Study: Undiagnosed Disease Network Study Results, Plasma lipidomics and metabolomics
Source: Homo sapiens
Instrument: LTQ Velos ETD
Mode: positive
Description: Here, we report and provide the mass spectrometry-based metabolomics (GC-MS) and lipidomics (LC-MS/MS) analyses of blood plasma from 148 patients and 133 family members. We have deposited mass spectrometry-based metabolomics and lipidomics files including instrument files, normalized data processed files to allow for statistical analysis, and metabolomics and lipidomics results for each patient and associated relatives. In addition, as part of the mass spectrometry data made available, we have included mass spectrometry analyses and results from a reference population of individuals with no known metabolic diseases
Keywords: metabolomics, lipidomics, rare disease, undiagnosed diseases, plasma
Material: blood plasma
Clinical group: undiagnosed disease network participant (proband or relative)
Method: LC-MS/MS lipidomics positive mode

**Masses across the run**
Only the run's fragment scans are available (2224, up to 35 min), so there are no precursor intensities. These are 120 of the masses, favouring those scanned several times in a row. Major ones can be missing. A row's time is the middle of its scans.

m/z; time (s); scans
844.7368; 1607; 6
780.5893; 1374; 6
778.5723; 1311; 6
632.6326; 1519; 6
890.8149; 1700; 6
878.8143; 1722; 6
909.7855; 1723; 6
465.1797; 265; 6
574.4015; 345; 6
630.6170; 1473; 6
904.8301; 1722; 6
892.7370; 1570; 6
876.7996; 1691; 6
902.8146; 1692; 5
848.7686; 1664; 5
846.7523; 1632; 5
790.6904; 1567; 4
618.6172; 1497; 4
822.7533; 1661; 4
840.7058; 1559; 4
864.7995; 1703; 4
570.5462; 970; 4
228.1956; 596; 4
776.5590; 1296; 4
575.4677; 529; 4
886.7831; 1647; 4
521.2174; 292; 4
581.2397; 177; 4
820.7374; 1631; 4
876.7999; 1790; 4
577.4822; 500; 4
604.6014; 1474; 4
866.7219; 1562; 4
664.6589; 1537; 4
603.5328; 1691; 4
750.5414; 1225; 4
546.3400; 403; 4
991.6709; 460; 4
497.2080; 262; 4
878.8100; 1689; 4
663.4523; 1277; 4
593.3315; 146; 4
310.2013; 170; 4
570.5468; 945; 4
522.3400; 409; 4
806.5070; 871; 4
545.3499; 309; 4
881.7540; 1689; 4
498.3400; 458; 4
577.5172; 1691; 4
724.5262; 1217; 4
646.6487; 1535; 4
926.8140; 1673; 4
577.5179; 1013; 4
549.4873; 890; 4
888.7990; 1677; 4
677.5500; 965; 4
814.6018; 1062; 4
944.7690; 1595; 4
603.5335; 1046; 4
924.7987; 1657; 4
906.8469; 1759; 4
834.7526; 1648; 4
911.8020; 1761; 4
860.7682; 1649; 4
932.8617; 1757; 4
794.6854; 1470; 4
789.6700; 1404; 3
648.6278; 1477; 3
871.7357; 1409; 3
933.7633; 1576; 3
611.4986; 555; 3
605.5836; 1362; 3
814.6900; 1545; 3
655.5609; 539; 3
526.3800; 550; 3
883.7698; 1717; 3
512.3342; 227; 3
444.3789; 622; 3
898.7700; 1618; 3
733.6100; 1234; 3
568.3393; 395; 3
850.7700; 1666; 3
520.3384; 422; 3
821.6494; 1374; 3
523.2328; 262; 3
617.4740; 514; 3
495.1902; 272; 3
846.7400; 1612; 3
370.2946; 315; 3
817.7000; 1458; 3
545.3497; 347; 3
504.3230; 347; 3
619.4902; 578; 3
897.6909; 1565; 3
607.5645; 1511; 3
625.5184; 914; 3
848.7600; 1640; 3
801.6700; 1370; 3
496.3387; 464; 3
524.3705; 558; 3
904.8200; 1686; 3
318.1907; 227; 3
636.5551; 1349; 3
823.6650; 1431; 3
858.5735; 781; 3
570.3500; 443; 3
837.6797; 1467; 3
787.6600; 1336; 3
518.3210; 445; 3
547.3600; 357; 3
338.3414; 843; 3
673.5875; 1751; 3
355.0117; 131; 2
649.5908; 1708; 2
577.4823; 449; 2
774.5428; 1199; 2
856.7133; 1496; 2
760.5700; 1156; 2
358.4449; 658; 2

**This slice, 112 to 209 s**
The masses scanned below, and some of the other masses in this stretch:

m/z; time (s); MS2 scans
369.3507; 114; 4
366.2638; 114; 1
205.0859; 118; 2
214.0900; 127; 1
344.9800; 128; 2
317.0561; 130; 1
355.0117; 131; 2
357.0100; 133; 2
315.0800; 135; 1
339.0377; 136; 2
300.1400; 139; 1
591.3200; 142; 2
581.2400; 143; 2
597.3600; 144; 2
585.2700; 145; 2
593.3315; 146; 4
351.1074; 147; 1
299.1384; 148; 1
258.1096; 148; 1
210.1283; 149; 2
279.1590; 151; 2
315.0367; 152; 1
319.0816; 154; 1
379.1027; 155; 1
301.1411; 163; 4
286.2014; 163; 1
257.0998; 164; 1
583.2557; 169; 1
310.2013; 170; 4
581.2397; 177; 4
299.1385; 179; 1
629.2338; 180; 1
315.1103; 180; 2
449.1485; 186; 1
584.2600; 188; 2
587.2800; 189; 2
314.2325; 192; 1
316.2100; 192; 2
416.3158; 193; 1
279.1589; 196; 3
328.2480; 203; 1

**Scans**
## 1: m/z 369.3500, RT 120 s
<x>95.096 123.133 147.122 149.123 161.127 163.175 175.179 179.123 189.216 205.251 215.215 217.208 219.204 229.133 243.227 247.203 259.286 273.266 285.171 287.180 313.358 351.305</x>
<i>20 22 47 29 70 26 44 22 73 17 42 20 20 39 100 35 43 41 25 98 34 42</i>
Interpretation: The ion is C27H45+. A better scan would help confirm this. Much of the strong signal is not assigned to this ion.

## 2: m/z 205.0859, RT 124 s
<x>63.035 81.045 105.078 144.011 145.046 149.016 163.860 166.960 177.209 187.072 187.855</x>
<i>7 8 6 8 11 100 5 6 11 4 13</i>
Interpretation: Ion formula probably C12H13O3+. A better scan would help confirm this. Much of the strong signal is not assigned to this ion.

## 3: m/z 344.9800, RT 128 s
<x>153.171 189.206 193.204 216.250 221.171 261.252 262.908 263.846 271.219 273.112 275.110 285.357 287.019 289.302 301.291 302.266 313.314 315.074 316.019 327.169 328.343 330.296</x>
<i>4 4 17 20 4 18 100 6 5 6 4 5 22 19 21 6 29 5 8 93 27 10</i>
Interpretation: Likely inorganic or metal-containing ion. A better scan would help confirm this.

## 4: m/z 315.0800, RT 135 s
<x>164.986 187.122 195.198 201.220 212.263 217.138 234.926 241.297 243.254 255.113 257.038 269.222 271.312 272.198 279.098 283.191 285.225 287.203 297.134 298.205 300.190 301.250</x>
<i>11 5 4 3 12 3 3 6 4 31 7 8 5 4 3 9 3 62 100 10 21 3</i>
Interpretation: Ion formula probably C10H16N2NaO8+. Another ion of the same compound would help confirm this. Much of the strong signal is not assigned to this ion.

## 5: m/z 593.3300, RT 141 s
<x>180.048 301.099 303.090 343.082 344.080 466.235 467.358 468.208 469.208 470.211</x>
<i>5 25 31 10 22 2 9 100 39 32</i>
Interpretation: The ion is C33H45N4O6+. A better scan would help confirm this.

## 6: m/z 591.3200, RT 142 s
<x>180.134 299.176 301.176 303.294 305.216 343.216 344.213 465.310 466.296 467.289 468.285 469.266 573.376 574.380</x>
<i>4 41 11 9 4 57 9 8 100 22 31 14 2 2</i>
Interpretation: Candidate ion formulas, none certain: C30H47N4O6S+ 0.08.

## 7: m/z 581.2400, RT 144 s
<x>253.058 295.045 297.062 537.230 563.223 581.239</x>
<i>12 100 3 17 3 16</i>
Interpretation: Ion formula probably C33H33N4O6+. A better scan would help confirm this.
Peak assignments: 253.058 = C11H11NO6+•; 581.239 = C33H33N4O6+ precursor

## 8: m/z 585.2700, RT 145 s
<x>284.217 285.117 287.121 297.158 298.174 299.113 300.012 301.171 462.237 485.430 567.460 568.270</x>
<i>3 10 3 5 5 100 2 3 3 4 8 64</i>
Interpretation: Ion formula probably C33H37N4O6+.
Peak assignments: 299.113 = C15H15N4O3+

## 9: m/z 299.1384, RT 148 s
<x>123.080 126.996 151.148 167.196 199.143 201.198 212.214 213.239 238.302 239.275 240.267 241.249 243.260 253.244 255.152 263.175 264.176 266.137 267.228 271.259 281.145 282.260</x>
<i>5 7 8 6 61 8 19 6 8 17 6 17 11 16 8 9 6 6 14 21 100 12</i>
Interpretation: Ion formula probably C17H19N2O3+. A better scan would help confirm this. Much of the strong signal is not assigned to this ion.

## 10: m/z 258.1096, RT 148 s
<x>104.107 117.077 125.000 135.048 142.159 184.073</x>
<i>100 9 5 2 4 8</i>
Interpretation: Small ions: 104.107 C5H14NO+. Possible markers: 104.107 (choline). Candidate ion formulas, none certain: C8H21NO6P+ 0.31; C10H21KNO4+ 0.22.

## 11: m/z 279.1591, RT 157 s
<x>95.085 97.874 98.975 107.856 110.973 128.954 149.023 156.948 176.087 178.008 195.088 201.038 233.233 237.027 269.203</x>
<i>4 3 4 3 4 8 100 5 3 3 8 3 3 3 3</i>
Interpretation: Ion C16H23O4+, likely [M+H]+ of C16H22O4; structure open. A better scan would help confirm this.
Peak assignments: 149.023 = C8H5O3+

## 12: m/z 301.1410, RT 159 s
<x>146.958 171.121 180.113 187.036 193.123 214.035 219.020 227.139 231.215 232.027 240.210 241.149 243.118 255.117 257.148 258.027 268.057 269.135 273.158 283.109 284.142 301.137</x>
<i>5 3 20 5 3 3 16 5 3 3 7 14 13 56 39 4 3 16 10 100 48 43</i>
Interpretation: Ion formula probably C16H22NaO4+. A better scan would help confirm this. Much of the strong signal is not assigned to this ion.

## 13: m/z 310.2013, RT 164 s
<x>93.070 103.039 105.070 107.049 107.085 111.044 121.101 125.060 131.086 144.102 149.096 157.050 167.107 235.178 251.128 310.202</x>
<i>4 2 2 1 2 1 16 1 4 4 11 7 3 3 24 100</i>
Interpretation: Ion formula probably C17H28NO4+.
Peak assignments: 93.070 = C7H9+; 103.039 = C4H7O3+; 105.070 = C8H9+; 107.049 = C7H7O+; 107.085 = C8H11+; 111.044 = C6H7O2+; 121.101 = C9H13+; 131.086 = C10H11+; 144.102 = C7H14NO2+; 149.096 = C10H13O+; 157.050 = C7H9O4+; 167.107 = C10H15O2+; 251.128 = C14H19O4+; 310.202 = C17H28NO4+ precursor

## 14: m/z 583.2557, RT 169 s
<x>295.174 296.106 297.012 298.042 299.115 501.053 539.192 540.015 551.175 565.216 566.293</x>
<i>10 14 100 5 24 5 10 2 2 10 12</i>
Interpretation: Ion formula probably C33H35N4O6+. A better scan would help confirm this.

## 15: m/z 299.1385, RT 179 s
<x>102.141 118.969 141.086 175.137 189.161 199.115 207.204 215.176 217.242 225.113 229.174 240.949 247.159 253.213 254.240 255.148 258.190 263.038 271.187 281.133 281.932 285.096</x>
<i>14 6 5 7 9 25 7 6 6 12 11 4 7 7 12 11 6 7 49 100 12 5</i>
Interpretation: Ion formula probably C17H19N2O3+. Much of the strong signal is not assigned to this ion.

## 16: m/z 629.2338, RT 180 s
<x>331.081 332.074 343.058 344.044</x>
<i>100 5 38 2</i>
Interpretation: Candidate ion formulas, none certain: C34H38NaO10+ 0.46.

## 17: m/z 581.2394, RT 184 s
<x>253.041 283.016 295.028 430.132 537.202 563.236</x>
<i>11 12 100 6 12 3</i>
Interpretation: Ion formula probably C33H33N4O6+. A better scan would help confirm this.

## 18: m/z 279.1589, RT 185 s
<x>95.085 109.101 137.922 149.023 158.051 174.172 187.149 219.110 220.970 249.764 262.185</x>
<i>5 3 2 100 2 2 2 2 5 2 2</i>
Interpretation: Ion C16H23O4+, likely [M+H]+ of C16H22O4; structure open.
Peak assignments: 95.085 = C7H11+; 149.023 = C8H5O3+

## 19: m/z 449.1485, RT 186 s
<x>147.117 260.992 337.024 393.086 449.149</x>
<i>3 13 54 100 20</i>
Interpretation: Precursor loses C4H8 to 393.086. Candidate ion formulas, none certain: C20H25N4O6S+ 0.32.

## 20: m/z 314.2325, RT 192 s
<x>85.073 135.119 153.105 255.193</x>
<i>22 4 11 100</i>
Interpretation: Ion formula probably C17H32NO4+. A better scan would help confirm this.

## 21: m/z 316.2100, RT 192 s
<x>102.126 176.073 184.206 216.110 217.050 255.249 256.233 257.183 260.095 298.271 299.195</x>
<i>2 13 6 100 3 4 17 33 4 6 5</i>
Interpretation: Ion formula probably C16H30NO5+. A better scan would help confirm this. Much of the strong signal is not assigned to this ion.

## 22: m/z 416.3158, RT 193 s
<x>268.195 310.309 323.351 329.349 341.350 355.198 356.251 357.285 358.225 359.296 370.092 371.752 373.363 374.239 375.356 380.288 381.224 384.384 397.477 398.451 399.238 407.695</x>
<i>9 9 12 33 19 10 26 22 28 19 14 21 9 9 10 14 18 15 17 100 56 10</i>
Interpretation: Ion formula probably C26H42NO3+. A better scan would help confirm this.

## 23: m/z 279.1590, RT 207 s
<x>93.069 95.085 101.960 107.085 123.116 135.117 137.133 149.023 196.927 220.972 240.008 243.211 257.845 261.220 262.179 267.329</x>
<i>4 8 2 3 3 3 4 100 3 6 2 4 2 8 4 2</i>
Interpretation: Ion C16H23O4+, likely [M+H]+ of C16H22O4; structure open. Likely class: Benzene and substituted derivatives.
Peak assignments: 95.085 = C7H11+; 149.023 = C8H5O3+

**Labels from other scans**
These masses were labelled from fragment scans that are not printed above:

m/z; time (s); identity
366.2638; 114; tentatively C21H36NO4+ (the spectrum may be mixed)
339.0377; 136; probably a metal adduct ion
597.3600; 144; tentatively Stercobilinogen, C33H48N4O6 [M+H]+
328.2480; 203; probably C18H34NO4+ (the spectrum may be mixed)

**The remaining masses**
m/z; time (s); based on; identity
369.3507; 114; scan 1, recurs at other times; probably C27H45+ (the spectrum may be mixed) (perhaps background, or a peak's tail)
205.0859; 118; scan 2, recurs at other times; tentatively C12H13O3+ (the spectrum may be mixed) (perhaps background, or a peak's tail)
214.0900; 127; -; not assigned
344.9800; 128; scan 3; probably an inorganic or metal-containing ion
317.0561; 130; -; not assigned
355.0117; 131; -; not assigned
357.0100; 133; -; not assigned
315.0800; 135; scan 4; tentatively C10H16N2NaO8+ (the spectrum may be mixed)
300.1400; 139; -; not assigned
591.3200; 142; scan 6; not assigned
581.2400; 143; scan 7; tentatively C33H33N4O6+
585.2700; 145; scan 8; tentatively C33H37N4O6+
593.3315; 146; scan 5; probably C33H45N4O6+
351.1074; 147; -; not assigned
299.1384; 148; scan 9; tentatively C17H19N2O3+ (the spectrum may be mixed)
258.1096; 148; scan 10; not assigned
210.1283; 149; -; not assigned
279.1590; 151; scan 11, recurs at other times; probably C16H22O4 [M+H]+ (perhaps background, or a peak's tail)
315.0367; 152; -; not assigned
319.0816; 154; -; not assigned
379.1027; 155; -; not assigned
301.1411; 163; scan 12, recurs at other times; tentatively C16H22NaO4+ (the spectrum may be mixed) (perhaps background, or a peak's tail)
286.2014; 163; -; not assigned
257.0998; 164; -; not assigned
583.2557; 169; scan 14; tentatively C33H35N4O6+
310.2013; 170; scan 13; tentatively C17H28NO4+
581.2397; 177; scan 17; tentatively C33H33N4O6+
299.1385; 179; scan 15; tentatively C17H19N2O3+ (the spectrum may be mixed)
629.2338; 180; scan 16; not assigned
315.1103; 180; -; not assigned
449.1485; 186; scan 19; not assigned
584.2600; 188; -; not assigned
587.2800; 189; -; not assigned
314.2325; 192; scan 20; tentatively C17H32NO4+
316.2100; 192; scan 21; tentatively C16H30NO5+ (the spectrum may be mixed)
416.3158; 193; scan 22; tentatively C26H42NO3+
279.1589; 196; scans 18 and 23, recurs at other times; probably C16H22O4 [M+H]+ (perhaps background, or a peak's tail)